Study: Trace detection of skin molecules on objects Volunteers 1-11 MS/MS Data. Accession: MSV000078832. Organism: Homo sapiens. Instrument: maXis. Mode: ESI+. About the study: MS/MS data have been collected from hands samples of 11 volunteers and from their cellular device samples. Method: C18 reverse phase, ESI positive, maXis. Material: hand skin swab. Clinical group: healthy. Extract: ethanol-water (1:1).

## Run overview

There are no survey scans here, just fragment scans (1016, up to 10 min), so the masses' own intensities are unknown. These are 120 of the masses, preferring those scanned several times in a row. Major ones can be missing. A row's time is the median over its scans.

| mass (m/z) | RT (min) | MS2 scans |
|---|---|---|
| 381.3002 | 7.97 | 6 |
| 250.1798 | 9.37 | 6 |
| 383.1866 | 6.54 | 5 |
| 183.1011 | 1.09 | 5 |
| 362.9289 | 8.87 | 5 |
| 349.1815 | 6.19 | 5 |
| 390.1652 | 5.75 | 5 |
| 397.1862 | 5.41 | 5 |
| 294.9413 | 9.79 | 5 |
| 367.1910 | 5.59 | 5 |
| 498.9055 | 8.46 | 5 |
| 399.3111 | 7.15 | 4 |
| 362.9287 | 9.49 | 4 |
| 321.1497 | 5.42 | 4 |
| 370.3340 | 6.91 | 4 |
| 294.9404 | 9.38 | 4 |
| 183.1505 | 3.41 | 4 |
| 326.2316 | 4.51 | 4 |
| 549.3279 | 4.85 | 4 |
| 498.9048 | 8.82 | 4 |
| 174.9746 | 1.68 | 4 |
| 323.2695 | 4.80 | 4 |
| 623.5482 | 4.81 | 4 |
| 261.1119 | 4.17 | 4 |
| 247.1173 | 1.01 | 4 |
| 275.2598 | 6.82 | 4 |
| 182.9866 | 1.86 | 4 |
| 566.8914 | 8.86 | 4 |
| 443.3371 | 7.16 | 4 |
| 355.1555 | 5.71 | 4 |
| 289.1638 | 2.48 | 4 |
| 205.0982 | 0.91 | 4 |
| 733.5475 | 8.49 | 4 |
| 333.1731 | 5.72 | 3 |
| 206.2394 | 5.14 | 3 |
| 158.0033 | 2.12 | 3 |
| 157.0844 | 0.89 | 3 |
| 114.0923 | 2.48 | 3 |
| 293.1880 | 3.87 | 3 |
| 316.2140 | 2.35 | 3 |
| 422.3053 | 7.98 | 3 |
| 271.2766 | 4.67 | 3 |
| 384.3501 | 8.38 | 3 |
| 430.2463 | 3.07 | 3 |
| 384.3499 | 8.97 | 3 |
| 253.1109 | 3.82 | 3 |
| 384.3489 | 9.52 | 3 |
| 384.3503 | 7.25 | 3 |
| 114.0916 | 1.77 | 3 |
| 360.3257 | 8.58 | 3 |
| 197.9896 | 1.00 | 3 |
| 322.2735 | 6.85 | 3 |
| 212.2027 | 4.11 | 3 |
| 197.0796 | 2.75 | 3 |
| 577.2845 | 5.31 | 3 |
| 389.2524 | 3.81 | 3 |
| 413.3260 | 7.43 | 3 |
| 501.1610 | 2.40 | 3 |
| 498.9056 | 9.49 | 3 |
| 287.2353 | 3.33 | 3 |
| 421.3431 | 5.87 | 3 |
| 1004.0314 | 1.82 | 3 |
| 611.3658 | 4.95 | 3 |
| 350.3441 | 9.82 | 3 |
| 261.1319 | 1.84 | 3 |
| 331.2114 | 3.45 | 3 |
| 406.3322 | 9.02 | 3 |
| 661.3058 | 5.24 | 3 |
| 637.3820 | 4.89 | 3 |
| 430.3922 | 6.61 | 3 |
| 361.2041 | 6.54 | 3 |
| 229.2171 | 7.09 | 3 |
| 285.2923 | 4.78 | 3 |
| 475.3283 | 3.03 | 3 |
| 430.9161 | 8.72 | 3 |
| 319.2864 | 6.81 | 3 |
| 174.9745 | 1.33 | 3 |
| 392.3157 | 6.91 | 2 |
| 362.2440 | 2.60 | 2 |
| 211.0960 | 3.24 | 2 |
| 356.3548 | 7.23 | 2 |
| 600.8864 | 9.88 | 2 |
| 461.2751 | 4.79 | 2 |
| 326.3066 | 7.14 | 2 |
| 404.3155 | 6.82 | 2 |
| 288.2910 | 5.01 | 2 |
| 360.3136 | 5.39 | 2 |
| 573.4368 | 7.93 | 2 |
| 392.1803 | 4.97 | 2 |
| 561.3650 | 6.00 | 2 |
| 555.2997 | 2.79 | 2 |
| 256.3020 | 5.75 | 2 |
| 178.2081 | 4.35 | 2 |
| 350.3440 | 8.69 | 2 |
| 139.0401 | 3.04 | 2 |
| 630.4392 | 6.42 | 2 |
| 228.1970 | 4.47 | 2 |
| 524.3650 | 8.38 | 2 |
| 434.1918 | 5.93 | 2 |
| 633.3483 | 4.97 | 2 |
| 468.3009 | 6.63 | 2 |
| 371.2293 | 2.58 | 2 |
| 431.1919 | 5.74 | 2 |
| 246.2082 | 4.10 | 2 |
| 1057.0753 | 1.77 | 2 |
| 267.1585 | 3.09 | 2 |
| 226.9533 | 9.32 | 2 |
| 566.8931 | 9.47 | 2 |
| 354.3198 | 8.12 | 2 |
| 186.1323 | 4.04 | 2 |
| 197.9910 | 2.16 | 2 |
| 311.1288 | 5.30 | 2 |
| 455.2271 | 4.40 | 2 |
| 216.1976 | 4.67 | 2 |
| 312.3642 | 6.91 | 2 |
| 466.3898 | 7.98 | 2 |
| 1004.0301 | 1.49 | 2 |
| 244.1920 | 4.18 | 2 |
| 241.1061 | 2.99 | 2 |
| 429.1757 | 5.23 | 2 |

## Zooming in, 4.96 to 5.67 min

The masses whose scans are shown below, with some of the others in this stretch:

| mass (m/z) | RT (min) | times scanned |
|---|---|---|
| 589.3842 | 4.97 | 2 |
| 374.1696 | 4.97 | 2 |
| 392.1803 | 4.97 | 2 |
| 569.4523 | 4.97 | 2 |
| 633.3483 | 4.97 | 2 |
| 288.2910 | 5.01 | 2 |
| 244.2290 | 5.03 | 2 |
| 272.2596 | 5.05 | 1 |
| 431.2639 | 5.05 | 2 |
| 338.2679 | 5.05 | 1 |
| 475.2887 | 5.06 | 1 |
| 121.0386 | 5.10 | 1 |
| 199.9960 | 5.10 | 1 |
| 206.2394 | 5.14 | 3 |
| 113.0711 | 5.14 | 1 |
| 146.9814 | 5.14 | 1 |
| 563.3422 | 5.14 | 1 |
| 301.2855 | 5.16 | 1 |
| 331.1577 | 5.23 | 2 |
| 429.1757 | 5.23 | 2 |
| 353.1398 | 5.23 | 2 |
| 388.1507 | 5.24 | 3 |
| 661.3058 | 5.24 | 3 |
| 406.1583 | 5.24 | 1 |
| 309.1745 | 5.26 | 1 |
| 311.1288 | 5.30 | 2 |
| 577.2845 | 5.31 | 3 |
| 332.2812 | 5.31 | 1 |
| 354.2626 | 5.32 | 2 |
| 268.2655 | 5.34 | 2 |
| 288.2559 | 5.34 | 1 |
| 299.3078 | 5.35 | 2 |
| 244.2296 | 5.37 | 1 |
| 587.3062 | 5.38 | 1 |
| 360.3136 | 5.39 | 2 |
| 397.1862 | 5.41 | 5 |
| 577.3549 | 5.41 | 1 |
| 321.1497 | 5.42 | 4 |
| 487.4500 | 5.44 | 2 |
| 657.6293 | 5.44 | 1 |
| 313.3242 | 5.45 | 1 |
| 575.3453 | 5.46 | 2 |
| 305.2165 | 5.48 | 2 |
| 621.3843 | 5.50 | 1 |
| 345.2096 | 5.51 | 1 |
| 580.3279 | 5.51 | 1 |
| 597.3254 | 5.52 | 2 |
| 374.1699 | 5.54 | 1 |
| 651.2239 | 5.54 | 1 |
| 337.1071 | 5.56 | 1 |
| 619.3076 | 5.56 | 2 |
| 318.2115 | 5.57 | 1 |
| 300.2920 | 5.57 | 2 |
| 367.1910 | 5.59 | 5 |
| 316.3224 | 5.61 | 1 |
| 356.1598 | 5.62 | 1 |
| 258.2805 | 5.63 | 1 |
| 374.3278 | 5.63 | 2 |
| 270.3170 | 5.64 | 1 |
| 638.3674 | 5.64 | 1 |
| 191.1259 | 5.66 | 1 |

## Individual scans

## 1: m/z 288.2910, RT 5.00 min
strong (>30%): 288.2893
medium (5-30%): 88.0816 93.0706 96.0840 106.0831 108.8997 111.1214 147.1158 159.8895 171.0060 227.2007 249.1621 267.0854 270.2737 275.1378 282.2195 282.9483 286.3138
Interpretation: Tentative composition C17H38NO2+. This scan alone may not settle the call.

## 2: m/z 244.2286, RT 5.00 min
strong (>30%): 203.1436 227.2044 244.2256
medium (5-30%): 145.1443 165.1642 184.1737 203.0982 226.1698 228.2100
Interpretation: Tentative composition C14H30NO2+.

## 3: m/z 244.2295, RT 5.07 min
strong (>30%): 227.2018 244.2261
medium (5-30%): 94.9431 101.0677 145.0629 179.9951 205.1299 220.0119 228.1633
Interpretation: Composition C14H30NO2+; not identified further.

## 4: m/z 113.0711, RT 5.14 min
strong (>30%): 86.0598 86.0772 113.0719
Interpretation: C5H9N2O+; most likely C5H8N2O as [M+H]+. No structure assigned. This scan alone may not settle the call. Estimated probability 0.72.
Fragment ions:
  86.0598: C4H8NO+ (loss of HCN)
  113.0719: precursor

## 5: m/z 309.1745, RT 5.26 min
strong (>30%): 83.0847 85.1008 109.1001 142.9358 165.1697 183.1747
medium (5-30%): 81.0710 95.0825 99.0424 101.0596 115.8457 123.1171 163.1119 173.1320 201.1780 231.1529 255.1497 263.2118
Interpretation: Tentative composition C14H29O5S+. Estimated probability 0.57.
Fragment ions:
  81.0710: C6H9+
  83.0847: C6H11+
  85.1008: C6H13+
  101.0596: C5H9O2+
  109.1001: C8H13+
  123.1171: C9H15+
  163.1119: C11H15O+
  173.1320: C13H17+
  183.1747: C12H23O+ (loss of C2H6O4S)
Chance of each structure for C14H28O5S [M+H]+:
  2-dodecanoyloxyethanesulfonic acid, CCCCCCCCCCCC(=O)OCCS(=O)(=O)O, p=0.38
  2-hydroxyethylsulfonyl dodecanoate, CCCCCCCCCCCC(=O)OS(=O)(=O)CCO, p=0.03
  not listed, p=0.59

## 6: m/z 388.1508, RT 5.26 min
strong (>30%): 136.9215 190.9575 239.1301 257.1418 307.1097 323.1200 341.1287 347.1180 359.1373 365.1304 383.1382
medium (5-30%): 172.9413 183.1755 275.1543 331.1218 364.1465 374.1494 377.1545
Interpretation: Formula: undetermined. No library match.

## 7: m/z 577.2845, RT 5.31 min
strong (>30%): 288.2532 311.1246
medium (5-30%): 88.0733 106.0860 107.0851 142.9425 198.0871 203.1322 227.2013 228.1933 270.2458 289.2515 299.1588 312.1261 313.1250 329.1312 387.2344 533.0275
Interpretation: Formula: undetermined. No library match.

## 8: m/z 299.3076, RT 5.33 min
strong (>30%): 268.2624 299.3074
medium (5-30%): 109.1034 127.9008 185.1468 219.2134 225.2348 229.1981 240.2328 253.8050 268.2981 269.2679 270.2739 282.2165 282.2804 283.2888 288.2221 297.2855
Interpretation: C18H39N2O+; most likely C18H38N2O as [M+H]+. No structure assigned. Estimated probability 0.81.
Fragment ions:
  240.2328: C15H30NO+ (loss of C3H9N)
  268.2624: C17H34NO+ (loss of CH5N)
  282.2804: C18H36NO+ (loss of NH3)
  299.3074: precursor

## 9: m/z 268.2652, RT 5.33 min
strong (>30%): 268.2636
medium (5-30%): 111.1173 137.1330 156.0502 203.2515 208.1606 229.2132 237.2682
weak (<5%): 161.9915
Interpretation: Formula: undetermined. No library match.

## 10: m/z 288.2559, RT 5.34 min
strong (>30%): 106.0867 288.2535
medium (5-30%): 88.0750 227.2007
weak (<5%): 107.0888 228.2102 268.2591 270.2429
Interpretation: [M+H]+ of C16H33NO3: Lauryl diethanolamide, CCCCCCCCCCCC(=O)N(CCO)CCO, or an isomer much like it. Estimated probability 0.94. Likely class: Fatty Acyls.
Fragment ions:
  88.0750: C4H10NO+
  106.0867: C4H12NO2+ (loss of C12H22O)
  227.2007: C14H27O2+ (loss of C2H7NO)
  270.2429: C16H32NO2+ (loss of H2O)
  288.2535: precursor
Chance of each structure for C16H33NO3 [M+H]+:
  Lauryl diethanolamide, CCCCCCCCCCCC(=O)N(CCO)CCO, p=0.15
  not listed, p=0.85

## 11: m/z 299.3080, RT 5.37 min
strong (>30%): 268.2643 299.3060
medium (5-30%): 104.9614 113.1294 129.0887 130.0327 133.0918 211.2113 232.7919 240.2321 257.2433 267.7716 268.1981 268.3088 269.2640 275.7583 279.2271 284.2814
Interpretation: Likely N-(4-aminobutyl)tetradecanamide, CCCCCCCCCCCCCC(=O)NCCCCN or a close isomer (C18H38N2O, [M+H]+). Estimated probability 0.74.
Fragment ions:
  240.2321: C15H30NO+ (loss of C3H9N)
  268.2643: C17H34NO+ (loss of CH5N)
  299.3060: precursor

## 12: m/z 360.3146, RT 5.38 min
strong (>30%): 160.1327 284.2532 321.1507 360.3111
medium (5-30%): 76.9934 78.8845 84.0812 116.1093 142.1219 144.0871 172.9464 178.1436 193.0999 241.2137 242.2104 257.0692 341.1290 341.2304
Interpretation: Tentative composition C20H42NO4+. Some main peaks are unassigned, so the spectrum may be mixed.

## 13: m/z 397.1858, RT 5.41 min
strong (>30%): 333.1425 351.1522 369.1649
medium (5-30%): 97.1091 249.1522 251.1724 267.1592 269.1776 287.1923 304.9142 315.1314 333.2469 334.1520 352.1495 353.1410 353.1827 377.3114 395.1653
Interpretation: Tentative formulas, best first: C16H33N2O5S2+ 0.11. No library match.

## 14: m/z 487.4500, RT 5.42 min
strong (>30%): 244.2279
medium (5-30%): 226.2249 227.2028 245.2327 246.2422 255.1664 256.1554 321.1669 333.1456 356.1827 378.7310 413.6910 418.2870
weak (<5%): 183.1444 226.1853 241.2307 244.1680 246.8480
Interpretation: Tentative composition C28H59N2O4+. Estimated probability 0.54.
Fragment ions:
  244.2279: C14H30NO2+
  246.2422: C14H32NO2+

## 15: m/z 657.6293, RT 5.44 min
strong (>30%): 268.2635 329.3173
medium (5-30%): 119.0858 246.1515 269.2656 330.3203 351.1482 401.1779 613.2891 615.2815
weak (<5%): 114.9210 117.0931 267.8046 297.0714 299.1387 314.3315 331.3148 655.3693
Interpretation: Tentative composition C38H81N4O4+. Estimated probability 0.82.
Fragment ions:
  119.0858: C9H11+
  268.2635: C17H34NO+
  329.3173: C19H41N2O2+

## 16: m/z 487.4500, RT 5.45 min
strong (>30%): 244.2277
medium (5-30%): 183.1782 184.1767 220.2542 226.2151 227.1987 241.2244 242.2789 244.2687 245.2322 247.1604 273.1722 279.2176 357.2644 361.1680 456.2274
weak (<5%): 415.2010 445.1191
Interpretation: Tentative composition C28H59N2O4+. Estimated probability 0.57.
Fragment ions:
  226.2151: C14H28NO+
  244.2277: C14H30NO2+

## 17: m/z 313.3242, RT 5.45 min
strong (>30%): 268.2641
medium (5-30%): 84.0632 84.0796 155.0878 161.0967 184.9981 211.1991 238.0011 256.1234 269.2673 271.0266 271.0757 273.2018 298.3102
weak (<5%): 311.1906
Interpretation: Tentative composition C19H41N2O+.

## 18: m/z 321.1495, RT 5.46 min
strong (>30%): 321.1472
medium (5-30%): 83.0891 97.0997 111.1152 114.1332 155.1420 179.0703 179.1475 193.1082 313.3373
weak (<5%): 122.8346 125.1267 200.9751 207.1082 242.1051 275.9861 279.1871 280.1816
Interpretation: Formula: undetermined. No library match.

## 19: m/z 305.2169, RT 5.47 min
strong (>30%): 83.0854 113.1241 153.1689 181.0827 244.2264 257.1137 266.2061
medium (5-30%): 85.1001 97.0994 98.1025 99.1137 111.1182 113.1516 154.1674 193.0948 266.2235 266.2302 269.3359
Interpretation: Formula: undetermined. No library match.

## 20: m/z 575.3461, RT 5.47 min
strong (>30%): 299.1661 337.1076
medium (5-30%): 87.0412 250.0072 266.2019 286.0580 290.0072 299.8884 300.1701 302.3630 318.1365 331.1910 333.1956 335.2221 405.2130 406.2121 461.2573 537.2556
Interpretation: Tentative composition C29H51O11+. This spectrum alone may not be enough to confirm it. Some main peaks are unassigned, so the spectrum may be mixed.

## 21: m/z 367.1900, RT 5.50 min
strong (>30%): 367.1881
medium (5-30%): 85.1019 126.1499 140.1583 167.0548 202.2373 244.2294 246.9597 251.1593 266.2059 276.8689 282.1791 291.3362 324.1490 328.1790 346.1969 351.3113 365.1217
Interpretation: Tentative composition C21H28NaO4+. Another ion of the same compound would help confirm this.

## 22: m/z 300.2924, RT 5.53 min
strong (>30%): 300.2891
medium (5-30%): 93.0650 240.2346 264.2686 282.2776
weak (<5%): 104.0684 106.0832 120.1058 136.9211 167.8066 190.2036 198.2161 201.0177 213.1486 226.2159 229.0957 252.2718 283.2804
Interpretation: C18H38NO2+; most likely C18H37NO2 as [M+H]+. No structure assigned.

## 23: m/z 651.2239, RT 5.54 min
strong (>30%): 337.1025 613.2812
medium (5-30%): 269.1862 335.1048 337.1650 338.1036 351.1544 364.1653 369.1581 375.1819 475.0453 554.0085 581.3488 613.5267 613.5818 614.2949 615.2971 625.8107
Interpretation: [2M+Na]+ of C18H18O5; best candidate, uncertain: Diethylene glycol dibenzoate, O=C(OCCOCCOC(=O)c1ccccc1)c1ccccc1. Another ion of the same compound would help confirm this. Estimated probability 0.65.
Fragment ions:
  269.1862: C17H26NaO+
  337.1650: C18H25O6+
  351.1544: C20H24NaO4+
  375.1819: C21H27O6+

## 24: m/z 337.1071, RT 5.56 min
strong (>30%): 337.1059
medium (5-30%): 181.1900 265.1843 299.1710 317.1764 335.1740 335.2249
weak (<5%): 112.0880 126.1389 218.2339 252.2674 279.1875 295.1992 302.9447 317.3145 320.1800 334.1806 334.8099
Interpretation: Comes out with scan 23, and together they fit one molecule, C18H18O5, as [2M+Na]+ there and [M+Na]+ here. So this ion is probably C18H18NaO5+.

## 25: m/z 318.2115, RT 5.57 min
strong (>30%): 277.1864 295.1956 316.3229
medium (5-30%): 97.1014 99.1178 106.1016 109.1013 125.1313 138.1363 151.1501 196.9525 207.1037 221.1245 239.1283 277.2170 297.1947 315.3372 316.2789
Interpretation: Formula: undetermined. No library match.

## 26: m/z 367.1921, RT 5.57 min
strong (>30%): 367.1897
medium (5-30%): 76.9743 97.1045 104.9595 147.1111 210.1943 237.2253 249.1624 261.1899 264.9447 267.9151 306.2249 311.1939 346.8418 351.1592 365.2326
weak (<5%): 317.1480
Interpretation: Tentative composition C21H28NaO4+. Another ion of the same compound would help confirm this.

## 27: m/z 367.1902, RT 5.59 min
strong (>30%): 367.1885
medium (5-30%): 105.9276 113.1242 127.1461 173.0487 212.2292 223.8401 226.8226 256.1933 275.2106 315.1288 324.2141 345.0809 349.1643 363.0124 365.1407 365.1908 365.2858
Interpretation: Tentative composition C21H28NaO4+. Another ion of the same compound would help confirm this. Some main peaks are unassigned, so the spectrum may be mixed.

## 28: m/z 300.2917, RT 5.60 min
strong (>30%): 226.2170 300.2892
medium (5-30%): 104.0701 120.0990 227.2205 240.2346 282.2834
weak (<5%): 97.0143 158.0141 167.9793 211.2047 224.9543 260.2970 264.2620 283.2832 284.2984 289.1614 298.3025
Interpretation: Composition C18H38NO2+; not identified further. This scan alone may not settle the call. Estimated probability 0.98.
Fragment ions:
  104.0701: C4H10NO2+ (loss of C14H28)
  211.2047: C14H27O+ (loss of C4H11NO)
  226.2170: C14H28NO+ (loss of C4H10O)
  300.2892: precursor

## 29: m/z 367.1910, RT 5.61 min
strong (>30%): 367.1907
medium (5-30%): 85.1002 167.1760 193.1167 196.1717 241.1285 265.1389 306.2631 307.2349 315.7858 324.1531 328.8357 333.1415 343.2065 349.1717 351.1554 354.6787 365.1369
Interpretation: Tentative composition C21H28NaO4+. Another ion of the same compound would help confirm this. Some main peaks are unassigned, so the spectrum may be mixed.

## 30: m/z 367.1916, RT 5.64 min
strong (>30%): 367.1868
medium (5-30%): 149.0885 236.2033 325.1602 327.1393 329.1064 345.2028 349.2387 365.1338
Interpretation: Tentative composition C21H28NaO4+. Another ion of the same compound would help confirm this.

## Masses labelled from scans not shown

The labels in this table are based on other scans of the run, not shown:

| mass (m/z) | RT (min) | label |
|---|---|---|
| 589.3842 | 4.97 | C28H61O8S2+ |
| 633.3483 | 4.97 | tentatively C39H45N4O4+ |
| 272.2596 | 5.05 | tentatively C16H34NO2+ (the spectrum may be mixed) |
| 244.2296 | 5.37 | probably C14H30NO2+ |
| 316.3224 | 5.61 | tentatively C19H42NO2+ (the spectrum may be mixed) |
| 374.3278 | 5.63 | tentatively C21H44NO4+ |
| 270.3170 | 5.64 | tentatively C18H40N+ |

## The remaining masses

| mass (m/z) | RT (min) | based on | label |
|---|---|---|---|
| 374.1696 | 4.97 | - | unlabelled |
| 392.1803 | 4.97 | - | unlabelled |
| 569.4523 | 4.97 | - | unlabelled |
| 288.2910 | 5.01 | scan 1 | tentatively C17H38NO2+ |
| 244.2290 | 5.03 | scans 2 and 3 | tentatively C14H30NO2+ |
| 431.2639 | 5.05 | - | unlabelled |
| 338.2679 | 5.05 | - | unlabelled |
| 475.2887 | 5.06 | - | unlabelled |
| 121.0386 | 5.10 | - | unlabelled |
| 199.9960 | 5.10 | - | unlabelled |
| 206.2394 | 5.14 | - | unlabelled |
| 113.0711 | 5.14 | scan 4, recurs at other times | probably C5H8N2O [M+H]+ (perhaps background, or a peak's tail) |
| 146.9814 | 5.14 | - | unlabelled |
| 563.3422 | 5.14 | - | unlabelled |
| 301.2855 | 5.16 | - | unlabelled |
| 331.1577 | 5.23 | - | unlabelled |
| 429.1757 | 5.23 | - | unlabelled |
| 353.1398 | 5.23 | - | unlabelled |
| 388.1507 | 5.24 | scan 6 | unlabelled |
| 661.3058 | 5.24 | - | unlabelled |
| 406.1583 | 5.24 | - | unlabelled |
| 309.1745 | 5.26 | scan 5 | tentatively C14H29O5S+ |
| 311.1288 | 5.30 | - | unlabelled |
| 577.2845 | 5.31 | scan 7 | unlabelled |
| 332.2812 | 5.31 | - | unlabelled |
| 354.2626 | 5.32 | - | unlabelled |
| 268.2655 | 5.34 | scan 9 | unlabelled |
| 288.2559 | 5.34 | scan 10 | Lauryl diethanolamide or an isomer, C16H33NO3 [M+H]+, usually a lab contaminant |
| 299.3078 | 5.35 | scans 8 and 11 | likely N-(4-aminobutyl)tetradecanamide or an isomer, C18H38N2O [M+H]+ |
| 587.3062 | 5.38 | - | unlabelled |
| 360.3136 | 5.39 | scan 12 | tentatively C20H42NO4+ (the spectrum may be mixed) |
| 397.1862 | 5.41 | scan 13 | unlabelled |
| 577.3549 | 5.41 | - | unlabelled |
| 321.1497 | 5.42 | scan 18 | unlabelled |
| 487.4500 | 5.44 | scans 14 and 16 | tentatively C28H59N2O4+ |
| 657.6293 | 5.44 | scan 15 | tentatively C38H81N4O4+ |
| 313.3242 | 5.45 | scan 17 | tentatively C19H41N2O+ |
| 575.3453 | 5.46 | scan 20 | tentatively C29H51O11+ (the spectrum may be mixed) |
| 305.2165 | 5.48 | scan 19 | unlabelled |
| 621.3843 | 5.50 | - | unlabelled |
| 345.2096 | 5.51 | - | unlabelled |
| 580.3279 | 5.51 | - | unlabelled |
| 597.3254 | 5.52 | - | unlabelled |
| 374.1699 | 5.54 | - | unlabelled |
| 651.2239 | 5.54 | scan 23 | tentatively Diethylene glycol dibenzoate, C18H18O5 [2M+Na]+, usually a lab contaminant |
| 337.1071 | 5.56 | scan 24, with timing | probably [M+Na]+ of the molecule that gives 651.2239 (tentatively Diethylene glycol dibenzoate), usually a lab contaminant |
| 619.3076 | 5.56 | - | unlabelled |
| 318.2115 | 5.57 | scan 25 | unlabelled |
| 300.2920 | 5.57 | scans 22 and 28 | probably C18H37NO2 [M+H]+ |
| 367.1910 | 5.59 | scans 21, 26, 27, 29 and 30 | tentatively C21H28NaO4+ |
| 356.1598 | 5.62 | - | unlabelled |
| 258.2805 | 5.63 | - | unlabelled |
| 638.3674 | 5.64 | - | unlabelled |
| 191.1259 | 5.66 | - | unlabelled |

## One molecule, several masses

- At 5.54 min, 2 masses probably come from one molecule, tentatively Diethylene glycol dibenzoate (C18H18O5), usually a lab contaminant: 651.2239 [2M+Na]+ and 337.1071 [M+Na]+.